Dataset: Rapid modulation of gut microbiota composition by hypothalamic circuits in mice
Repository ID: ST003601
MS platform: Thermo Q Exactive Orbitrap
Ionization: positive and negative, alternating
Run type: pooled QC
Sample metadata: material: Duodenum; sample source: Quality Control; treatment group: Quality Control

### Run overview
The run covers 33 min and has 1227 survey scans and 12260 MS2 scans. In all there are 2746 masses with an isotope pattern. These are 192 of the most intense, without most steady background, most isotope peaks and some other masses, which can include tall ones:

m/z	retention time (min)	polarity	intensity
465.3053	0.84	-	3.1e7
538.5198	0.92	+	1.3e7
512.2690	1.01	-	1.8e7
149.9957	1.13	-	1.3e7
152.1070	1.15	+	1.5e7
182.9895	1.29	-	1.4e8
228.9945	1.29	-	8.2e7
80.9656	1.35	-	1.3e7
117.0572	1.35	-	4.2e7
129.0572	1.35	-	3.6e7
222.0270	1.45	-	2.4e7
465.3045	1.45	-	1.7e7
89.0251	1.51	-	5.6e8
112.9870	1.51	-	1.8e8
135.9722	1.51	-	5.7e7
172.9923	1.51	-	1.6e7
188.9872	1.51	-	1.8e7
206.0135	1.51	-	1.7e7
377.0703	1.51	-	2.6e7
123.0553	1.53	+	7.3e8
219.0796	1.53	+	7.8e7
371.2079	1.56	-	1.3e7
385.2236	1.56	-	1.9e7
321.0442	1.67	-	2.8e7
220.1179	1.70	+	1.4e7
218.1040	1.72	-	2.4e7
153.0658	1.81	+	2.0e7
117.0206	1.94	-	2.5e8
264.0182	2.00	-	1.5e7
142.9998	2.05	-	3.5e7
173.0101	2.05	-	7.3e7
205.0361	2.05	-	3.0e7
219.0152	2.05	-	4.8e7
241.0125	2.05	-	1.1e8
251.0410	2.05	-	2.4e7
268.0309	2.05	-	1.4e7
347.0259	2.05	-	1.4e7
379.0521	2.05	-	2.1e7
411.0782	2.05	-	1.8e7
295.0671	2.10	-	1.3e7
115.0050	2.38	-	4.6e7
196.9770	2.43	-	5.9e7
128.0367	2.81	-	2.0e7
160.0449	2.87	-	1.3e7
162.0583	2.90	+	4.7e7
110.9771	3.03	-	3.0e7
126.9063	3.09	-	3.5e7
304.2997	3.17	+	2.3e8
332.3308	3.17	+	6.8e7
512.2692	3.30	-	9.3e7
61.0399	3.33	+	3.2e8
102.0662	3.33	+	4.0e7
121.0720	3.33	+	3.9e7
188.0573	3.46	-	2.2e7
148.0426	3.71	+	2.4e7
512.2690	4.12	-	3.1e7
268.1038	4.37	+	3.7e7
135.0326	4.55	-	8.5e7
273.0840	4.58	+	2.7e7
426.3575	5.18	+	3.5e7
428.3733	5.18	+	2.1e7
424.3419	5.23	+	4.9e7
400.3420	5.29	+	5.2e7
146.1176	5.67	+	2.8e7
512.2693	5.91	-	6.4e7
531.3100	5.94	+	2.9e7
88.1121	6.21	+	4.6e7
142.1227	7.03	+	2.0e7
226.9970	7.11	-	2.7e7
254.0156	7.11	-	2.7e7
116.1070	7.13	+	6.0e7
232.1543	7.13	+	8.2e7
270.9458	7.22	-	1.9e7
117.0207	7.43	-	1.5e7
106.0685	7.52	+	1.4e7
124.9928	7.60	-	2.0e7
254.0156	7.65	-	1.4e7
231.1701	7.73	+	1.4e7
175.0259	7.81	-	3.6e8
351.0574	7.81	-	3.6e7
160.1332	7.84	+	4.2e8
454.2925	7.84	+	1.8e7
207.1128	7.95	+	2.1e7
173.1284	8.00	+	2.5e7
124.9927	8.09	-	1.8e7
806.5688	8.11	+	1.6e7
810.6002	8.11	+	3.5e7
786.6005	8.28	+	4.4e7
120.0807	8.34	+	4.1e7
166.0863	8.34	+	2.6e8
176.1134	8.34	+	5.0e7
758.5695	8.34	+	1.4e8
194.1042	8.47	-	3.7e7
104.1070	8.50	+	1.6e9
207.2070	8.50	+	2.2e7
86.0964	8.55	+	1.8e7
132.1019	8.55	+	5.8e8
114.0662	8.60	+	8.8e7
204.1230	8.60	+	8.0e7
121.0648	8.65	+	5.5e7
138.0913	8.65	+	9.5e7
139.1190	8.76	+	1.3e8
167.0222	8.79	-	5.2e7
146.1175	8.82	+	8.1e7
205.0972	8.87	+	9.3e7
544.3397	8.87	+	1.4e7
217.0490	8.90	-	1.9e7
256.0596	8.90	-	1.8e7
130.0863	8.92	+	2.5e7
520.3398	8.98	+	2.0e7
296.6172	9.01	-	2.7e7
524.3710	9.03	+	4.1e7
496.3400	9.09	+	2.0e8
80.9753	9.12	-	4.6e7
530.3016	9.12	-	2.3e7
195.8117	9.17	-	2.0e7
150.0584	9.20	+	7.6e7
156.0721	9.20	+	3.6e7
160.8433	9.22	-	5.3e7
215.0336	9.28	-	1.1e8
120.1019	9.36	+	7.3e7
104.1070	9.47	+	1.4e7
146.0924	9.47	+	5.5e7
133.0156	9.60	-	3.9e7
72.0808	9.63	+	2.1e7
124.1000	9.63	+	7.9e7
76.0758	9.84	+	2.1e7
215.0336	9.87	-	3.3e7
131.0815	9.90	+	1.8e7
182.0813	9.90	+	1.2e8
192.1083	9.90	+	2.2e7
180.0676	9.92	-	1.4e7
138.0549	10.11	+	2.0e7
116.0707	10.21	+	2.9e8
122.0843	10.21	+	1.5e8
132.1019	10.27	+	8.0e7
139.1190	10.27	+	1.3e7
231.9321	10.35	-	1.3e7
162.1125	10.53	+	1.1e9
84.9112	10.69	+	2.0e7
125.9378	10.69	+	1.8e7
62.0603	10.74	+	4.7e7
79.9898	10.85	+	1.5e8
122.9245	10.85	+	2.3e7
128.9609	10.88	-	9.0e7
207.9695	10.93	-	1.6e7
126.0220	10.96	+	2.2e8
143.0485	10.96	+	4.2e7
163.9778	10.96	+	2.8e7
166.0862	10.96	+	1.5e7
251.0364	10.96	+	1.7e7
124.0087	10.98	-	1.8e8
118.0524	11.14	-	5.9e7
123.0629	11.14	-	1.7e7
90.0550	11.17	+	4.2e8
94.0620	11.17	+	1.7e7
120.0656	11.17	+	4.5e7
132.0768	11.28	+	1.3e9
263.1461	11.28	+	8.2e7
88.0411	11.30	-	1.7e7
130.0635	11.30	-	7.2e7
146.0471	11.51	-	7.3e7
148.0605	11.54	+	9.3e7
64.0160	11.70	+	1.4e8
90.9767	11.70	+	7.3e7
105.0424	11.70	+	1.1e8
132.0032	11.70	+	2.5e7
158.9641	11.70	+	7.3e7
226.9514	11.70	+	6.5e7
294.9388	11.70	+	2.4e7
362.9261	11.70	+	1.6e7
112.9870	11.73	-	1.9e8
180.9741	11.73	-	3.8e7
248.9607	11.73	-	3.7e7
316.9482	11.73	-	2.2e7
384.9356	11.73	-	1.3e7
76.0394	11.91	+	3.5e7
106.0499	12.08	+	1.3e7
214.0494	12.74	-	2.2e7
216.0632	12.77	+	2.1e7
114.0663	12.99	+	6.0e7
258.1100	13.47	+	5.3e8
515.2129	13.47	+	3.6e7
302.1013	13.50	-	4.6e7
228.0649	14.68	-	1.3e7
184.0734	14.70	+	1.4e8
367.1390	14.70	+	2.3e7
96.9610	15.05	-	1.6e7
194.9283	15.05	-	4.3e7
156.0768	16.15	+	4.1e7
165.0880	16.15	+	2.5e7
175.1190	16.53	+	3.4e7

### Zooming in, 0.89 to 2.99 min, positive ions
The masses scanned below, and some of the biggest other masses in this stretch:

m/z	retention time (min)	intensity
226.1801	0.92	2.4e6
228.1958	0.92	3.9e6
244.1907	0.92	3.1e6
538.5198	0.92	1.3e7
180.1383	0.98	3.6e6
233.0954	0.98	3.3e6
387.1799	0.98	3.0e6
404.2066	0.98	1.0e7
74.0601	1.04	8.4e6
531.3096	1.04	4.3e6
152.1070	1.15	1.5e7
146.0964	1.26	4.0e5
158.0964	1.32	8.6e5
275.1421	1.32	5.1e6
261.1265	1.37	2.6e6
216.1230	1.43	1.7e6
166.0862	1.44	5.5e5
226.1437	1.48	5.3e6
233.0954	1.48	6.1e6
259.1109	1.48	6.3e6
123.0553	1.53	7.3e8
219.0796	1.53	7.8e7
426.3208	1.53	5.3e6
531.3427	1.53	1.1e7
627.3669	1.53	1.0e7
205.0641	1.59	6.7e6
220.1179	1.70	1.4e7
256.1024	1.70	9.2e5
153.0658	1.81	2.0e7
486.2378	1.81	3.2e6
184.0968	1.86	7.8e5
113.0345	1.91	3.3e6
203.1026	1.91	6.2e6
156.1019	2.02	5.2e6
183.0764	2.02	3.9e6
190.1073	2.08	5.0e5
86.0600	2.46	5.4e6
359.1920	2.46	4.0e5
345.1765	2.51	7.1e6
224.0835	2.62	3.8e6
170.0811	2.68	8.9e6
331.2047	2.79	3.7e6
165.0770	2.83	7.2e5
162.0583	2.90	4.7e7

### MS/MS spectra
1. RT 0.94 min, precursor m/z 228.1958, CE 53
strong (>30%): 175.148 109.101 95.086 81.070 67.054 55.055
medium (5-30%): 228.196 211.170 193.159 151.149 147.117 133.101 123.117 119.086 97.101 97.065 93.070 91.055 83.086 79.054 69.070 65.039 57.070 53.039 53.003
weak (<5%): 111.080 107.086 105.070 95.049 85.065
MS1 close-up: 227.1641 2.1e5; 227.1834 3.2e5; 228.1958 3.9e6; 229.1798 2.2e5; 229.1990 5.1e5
Composition C13H26NO2+; not identified further.
Annotated peaks: 228.196 = C13H26NO2+ (precursor); 211.170 = C13H23O2+ loss of NH3; 193.159 = C13H21O+ loss of H2O + NH3; 175.148 = C13H19+ loss of 2 H2O + NH3; 151.149 = C11H19+ loss of C2H7NO2; 147.117 = C11H15+; 133.101 = C10H13+; 123.117 = C9H15+; 119.086 = C9H11+; 111.080 = C7H11O+; 109.101 = C8H13+; 107.086 = C8H11+; 105.070 = C8H9+; 97.101 = C7H13+; 97.065 = C6H9O+; 95.086 = C7H11+; 95.049 = C6H7O+; 93.070 = C7H9+; 91.055 = C7H7+; 85.065 = C5H9O+; 83.086 = C6H11+; 81.070 = C6H9+; 79.054 = C6H7+; 69.070 = C5H9+; 67.054 = C5H7+; 65.039 = C5H5+; 57.070 = C4H9+; 55.055 = C4H7+; 53.039 = C4H5+; 53.003 = C3HO+

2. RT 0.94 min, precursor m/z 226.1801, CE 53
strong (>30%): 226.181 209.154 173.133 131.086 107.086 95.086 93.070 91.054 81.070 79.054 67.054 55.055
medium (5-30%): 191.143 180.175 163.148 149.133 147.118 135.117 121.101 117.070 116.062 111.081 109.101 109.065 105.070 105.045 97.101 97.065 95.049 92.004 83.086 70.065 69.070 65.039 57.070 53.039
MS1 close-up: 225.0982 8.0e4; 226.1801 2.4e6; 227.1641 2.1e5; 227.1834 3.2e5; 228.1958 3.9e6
Composition C13H24NO2+; not identified further.
Annotated peaks: 226.181 = C13H24NO2+ (precursor); 209.154 = C13H21O2+ loss of NH3; 191.143 = C13H19O+ loss of H2O + NH3; 180.175 = C12H22N+ loss of CH2O2; 173.133 = C13H17+ loss of 2 H2O + NH3; 163.148 = C12H19+ loss of CH5NO2; 149.133 = C11H17+ loss of C2H7NO2; 147.118 = C11H15+; 135.117 = C10H15+ loss of C3H9NO2; 131.086 = C10H11+; 121.101 = C9H13+; 117.070 = C9H9+; 111.081 = C7H11O+; 109.101 = C8H13+; 109.065 = C7H9O+; 107.086 = C8H11+; 105.070 = C8H9+; 97.101 = C7H13+; 97.065 = C6H9O+; 95.086 = C7H11+; 95.049 = C6H7O+; 93.070 = C7H9+; 91.054 = C7H7+; 83.086 = C6H11+; 81.070 = C6H9+; 79.054 = C6H7+; 70.065 = C4H8N+; 69.070 = C5H9+; 67.054 = C5H7+; 65.039 = C5H5+; 57.070 = C4H9+; 55.055 = C4H7+; 53.039 = C4H5+

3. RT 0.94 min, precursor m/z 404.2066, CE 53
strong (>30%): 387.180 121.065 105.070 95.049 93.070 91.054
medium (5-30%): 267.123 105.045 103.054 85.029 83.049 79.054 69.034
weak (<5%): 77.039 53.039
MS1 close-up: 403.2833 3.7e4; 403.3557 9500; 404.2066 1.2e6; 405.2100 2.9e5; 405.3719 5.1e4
Ion C22H30NO6+, likely [M+NH4]+ of C22H26O6; structure open.
Annotated peaks: 387.180 = C22H27O6+ loss of NH3; 267.123 = C14H19O5+; 121.065 = C8H9O+; 105.070 = C8H9+; 103.054 = C8H7+; 95.049 = C6H7O+; 93.070 = C7H9+; 91.054 = C7H7+; 85.029 = C4H5O2+; 83.049 = C5H7O+; 79.054 = C6H7+; 77.039 = C6H5+; 69.034 = C4H5O+; 53.039 = C4H5+
Chance of each structure for C22H26O6 [M+NH4]+: 0.47 Cc1ccc(C2OC3COC(c4ccc(C)cc4)OC3C(C(O)CO)O2)cc1; 0.06 Cc1cccc(C2OC3COC(c4cccc(C)c4)OC3C(C(O)CO)O2)c1; 0.05 Cc1ccccc1C1OC2COC(c3ccccc3C)OC2C(C(O)CO)O1; 0.04 Cc1ccc(C2OCC(C3OC(c4ccc(C)cc4)OC3C(O)CO)O2)cc1; 0.38 something else

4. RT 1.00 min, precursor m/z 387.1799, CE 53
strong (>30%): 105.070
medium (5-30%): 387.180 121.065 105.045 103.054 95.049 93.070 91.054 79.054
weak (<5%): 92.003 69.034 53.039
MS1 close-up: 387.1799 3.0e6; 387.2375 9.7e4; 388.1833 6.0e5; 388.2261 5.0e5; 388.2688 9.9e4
Comes out with scan 3, and together they fit one molecule, C22H26O6, as [M+NH4]+ there and [M+H]+ here. The ion is then C22H27O6+.
Annotated peaks: 387.180 = C22H27O6+ (precursor); 121.065 = C8H9O+; 105.070 = C8H9+; 103.054 = C8H7+; 95.049 = C6H7O+; 93.070 = C7H9+; 91.054 = C7H7+; 79.054 = C6H7+; 69.034 = C4H5O+; 53.039 = C4H5+
Chance of each structure for C22H26O6 [M+H]+: 0.46 Cc1ccc(C2OC3COC(c4ccc(C)cc4)OC3C(C(O)CO)O2)cc1; 0.05 Cc1ccccc1C1(C)OC2COC(c3ccccc3)OC2C(C(O)CO)O1; 0.04 Cc1ccc(C2OCC(C3OC(c4ccc(C)cc4)OC3C(O)CO)O2)cc1; 0.03 Cc1ccc(C2OCC(C(O)C(O)C3COC(c4ccc(C)cc4)O3)O2)cc1; 0.03 Cc1ccc(COC2OC3COC(c4ccc(C)cc4)OC3C(O)C2O)cc1; 0.39 something else

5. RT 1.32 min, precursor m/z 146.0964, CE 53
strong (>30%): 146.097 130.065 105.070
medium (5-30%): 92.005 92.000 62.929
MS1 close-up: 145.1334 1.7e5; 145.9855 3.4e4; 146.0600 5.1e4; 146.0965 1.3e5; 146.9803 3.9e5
Ion formula probably C10H12N+. The spectrum may be mixed.
Annotated peaks: 146.097 = C10H12N+ (precursor); 130.065 = C9H8N+ loss of CH4; 105.070 = C8H9+ loss of C2H3N

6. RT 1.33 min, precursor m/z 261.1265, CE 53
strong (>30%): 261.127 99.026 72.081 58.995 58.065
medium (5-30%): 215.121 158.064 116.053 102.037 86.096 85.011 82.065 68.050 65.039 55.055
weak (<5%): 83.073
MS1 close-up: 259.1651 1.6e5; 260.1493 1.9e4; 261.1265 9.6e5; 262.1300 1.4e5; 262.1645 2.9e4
Ion C11H21N2O3S+, likely [M+H]+ of C11H20N2O3S; structure open. Likely class: Carboxylic acids and derivatives.
Annotated peaks: 261.127 = C11H21N2O3S+ (precursor); 215.121 = C10H19N2OS+ loss of CH2O2; 158.064 = C7H12NOS+; 116.053 = C5H10NS+; 102.037 = C4H8NS+; 99.026 = C5H7S+; 86.096 = C5H12N+; 85.011 = C4H5S+; 82.065 = C5H8N+; 72.081 = C4H10N+; 68.050 = C4H6N+; 65.039 = C5H5+; 58.995 = C2H3S+; 58.065 = C3H8N+; 55.055 = C4H7+
Chance of each structure for C11H20N2O3S [M+H]+: 0.19 CC(C)C(NC(=O)C1CSC(C)(C)N1)C(=O)O (in silico); 0.81 something else

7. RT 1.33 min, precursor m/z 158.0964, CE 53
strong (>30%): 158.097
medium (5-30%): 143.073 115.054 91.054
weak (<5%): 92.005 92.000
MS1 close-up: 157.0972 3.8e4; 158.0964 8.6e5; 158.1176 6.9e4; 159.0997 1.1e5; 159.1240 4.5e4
Ion C11H12N+, likely [M+H]+ of C11H11N; structure open.
Annotated peaks: 158.097 = C11H12N+ (precursor); 143.073 = C10H9N+•; 115.054 = C9H7+ loss of C2H5N; 91.054 = C7H7+ loss of C4H5N
Chance of each structure for C11H11N [M+H]+: 0.14 2,6-Dimethylquinoline, Cc1ccc2nc(C)ccc2c1; 0.08 2,4-dimethylquinoline, Cc1cc(C)c2ccccc2n1; 0.06 2,7-dimethylquinoline, Cc1ccc2ccc(C)nc2c1; 0.05 2,8-dimethylquinoline, Cc1ccc2cccc(C)c2n1; 0.67 something else

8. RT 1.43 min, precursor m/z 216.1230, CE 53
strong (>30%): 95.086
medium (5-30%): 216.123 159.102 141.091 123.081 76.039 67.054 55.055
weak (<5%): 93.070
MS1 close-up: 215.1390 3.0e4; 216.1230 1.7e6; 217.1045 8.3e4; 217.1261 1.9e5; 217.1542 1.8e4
Level 3: related to *N=CC(=O)O with * = one 8:1 acyl chain, with +H2O (+18.0106 Da). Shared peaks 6, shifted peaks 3. Ion formula C10H18NO4+. Most simply water added: a hydrated form, or a less dehydrated ion of the same compound, position undetermined. The formula is firmer than the structure.
Annotated peaks: 216.123 = C10H18NO4+ (precursor); 141.091 = C8H13O2+ loss of C2H5NO2; 123.081 = C8H11O+ loss of C2H7NO3; 95.086 = C7H11+; 93.070 = C7H9+; 76.039 = C2H6NO2+; 67.054 = C5H7+; 55.055 = C4H7+

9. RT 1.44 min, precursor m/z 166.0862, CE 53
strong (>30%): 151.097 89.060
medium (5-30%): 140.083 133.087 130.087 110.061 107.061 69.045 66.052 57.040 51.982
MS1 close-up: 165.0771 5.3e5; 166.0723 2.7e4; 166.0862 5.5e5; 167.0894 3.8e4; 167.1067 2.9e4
Composition C9H12NO2+; not identified further.
Annotated peaks: 110.061 = C6H8NO+ loss of C3H4O

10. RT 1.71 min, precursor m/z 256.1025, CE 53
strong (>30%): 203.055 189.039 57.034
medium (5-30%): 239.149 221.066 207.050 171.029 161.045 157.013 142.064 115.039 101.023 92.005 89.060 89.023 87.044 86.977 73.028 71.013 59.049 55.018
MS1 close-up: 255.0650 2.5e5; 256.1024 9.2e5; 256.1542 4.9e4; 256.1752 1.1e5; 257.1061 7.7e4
Ion C8H18NO8+, likely [M+NH4]+ of C8H14O8; structure open.
Annotated peaks: 221.066 = C8H13O7+ loss of H2O + NH3; 207.050 = C7H11O7+; 203.055 = C8H11O6+ loss of 2 H2O + NH3; 189.039 = C7H9O6+; 171.029 = C7H7O5+; 161.045 = C6H9O5+; 157.013 = C6H5O5+; 115.039 = C5H7O3+; 101.023 = C4H5O3+; 89.060 = C4H9O2+; 89.023 = C3H5O3+; 87.044 = C4H7O2+; 73.028 = C3H5O2+; 71.013 = C3H3O2+; 59.049 = C3H7O+; 57.034 = C3H5O+; 55.018 = C3H3O+
Chance of each structure for C8H14O8 [M+NH4]+: 0.07 mucic acid dimethyl ester, COC(=O)C(O)C(O)C(O)C(O)C(=O)OC; 0.03 COC1(O)C(O)C(O)OC1(CO)OC(C)=O; 0.90 something else

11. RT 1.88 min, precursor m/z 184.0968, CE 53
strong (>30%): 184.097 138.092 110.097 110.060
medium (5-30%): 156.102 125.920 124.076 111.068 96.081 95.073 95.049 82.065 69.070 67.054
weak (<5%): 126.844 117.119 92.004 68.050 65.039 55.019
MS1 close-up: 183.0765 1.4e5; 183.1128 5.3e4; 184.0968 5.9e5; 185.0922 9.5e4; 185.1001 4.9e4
Composition C9H14NO3+; not identified further.
Annotated peaks: 184.097 = C9H14NO3+ (precursor); 156.102 = C8H14NO2+ loss of CO; 138.092 = C8H12NO+ loss of CH2O2; 124.076 = C7H10NO+ loss of C2H4O2; 110.097 = C7H12N+ loss of C2H2O3; 110.060 = C6H8NO+ loss of C3H6O2; 96.081 = C6H10N+ loss of C3H4O3; 95.049 = C6H7O+ loss of C3H7NO2; 82.065 = C5H8N+; 69.070 = C5H9+; 68.050 = C4H6N+; 67.054 = C5H7+; 65.039 = C5H5+; 55.019 = C3H3O+

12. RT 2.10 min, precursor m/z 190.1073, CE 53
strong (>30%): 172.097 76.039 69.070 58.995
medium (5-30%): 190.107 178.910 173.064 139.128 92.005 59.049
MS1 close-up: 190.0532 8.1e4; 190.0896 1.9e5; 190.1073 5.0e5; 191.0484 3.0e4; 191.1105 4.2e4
Composition C8H16NO4+; not identified further. Likely class: Carboxylic acids and derivatives.
Annotated peaks: 190.107 = C8H16NO4+ (precursor); 172.097 = C8H14NO3+ loss of H2O; 76.039 = C2H6NO2+; 69.070 = C5H9+; 59.049 = C3H7O+

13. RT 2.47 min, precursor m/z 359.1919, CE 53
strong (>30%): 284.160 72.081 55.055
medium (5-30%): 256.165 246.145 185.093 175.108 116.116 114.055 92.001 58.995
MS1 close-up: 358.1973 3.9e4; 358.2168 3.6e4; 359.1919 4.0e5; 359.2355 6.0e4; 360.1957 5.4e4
Ion C15H27N4O6+, likely [M+H]+ of C15H26N4O6; structure open. Likely class: Polypeptides.
Annotated peaks: 256.165 = C12H22N3O3+; 246.145 = C10H20N3O4+; 185.093 = C8H13N2O3+; 175.108 = C7H15N2O3+; 114.055 = C5H8NO2+; 92.001 = C4N2O+•; 72.081 = C4H10N+; 55.055 = C4H7+
Chance of each structure for C15H26N4O6 [M+H]+: 0.20 CC(=O)NC(C)C(=O)NC(C)C(=O)NC(C(=O)NCC(=O)O)C(C)C (in silico); 0.80 something else

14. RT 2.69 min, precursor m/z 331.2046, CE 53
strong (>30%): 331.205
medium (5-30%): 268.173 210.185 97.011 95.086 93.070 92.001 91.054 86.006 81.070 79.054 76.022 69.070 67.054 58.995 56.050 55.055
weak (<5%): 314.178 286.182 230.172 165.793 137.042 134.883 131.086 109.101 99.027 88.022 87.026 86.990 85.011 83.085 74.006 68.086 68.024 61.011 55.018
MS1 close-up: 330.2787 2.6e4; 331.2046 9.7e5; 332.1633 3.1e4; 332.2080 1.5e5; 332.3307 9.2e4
Ion C16H31N2O3S+, likely [M+H]+ of C16H30N2O3S; structure open.
Annotated peaks: 331.205 = C16H31N2O3S+ (precursor); 314.178 = C16H28NO3S+ loss of NH3; 268.173 = C15H26NOS+ loss of CH5NO2; 210.185 = C13H24NO+; 137.042 = C8H9S+; 131.086 = C10H11+; 109.101 = C8H13+; 99.027 = C5H7S+; 97.011 = C5H5S+; 95.086 = C7H11+; 93.070 = C7H9+; 92.001 = C4N2O+•; 91.054 = C7H7+; 88.022 = C3H6NS+; 87.026 = C4H7S+; 86.990 = C3H3OS+; 86.006 = C3H4NS+; 85.011 = C4H5S+; 83.085 = C6H11+; 81.070 = C6H9+; 79.054 = C6H7+; 76.022 = C2H6NS+; 74.006 = C2H4NS+; 69.070 = C5H9+; 67.054 = C5H7+; 61.011 = C2H5S+; 58.995 = C2H3S+; 56.050 = C3H6N+; 55.055 = C4H7+; 55.018 = C3H3O+

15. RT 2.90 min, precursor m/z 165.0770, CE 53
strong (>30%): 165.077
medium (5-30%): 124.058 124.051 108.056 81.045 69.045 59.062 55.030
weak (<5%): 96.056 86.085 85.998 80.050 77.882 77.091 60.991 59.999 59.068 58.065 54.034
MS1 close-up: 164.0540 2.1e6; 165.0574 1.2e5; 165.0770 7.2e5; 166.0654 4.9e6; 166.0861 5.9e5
Ion formula probably C7H9N4O+.
Annotated peaks: 165.077 = C7H9N4O+ (precursor); 124.051 = C5H6N3O+ loss of C2H3N; 108.056 = C5H6N3+ loss of C2H3NO; 96.056 = C4H6N3+ loss of C3H3NO; 81.045 = C4H5N2+ loss of C3H4N2O; 80.050 = C5H6N+ loss of C2H3N3O; 69.045 = C3H5N2+ loss of C4H4N2O; 55.030 = C2H3N2+; 54.034 = C3H4N+

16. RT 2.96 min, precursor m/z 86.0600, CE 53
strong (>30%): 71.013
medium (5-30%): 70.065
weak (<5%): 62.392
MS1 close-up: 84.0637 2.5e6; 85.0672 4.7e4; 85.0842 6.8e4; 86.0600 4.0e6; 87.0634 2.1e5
Ion formula probably C4H8NO+. Much of the strong signal is not assigned to this ion.

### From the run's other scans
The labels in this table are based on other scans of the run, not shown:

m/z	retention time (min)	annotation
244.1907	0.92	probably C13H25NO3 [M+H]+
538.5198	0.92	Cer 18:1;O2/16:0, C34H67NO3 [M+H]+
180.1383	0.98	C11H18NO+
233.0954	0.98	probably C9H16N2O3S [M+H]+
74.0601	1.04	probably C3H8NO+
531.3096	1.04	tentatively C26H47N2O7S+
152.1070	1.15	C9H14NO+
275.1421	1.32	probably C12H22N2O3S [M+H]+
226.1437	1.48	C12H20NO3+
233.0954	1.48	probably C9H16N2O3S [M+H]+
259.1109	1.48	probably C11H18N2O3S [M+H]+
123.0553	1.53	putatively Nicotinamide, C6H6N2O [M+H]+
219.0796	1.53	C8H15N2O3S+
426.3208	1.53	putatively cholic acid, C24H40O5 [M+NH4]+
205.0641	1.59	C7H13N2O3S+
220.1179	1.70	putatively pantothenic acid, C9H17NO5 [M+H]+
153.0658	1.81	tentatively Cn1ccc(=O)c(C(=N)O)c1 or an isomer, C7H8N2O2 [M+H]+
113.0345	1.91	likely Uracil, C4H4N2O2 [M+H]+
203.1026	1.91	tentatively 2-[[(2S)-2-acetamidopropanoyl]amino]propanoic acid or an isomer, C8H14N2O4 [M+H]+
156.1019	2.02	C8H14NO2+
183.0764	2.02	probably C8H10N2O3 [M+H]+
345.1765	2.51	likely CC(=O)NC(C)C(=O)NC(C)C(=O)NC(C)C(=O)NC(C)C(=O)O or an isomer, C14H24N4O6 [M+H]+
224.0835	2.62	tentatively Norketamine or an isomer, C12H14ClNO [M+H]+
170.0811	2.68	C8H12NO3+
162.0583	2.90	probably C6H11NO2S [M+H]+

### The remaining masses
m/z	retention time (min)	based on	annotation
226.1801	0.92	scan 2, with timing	probably [M+H-H2O]+ of the molecule that gives 244.1907 (C13H25NO3)
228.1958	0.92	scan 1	C13H26NO2+
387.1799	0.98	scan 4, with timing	probably [M+H]+ of the molecule that gives 404.2066 (C22H26O6)
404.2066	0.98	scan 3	probably C22H26O6 [M+NH4]+
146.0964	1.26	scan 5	tentatively C10H12N+ (the spectrum may be mixed)
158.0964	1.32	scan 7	probably C11H11N [M+H]+
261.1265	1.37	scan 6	probably C11H20N2O3S [M+H]+
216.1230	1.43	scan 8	C10H18NO4+
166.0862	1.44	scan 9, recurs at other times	C9H12NO2+ (perhaps background, or a peak's tail)
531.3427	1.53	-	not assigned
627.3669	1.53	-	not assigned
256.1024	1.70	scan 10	probably C8H14O8 [M+NH4]+
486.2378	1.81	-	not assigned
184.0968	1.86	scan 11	C9H14NO3+
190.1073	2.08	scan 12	C8H16NO4+
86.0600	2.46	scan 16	tentatively C4H8NO+ (the spectrum may be mixed)
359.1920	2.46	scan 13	probably C15H26N4O6 [M+H]+
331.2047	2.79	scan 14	probably C16H30N2O3S [M+H]+
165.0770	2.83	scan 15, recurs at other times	tentatively C7H9N4O+ (perhaps background, or a peak's tail)

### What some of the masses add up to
- At 0.92 min, 2 masses probably come from one molecule, C13H25NO3: 244.1907 [M+H]+ and 226.1801 [M+H-H2O]+.
- At 0.98 min, 2 masses probably come from one molecule, C22H26O6: 404.2066 [M+NH4]+ and 387.1799 [M+H]+.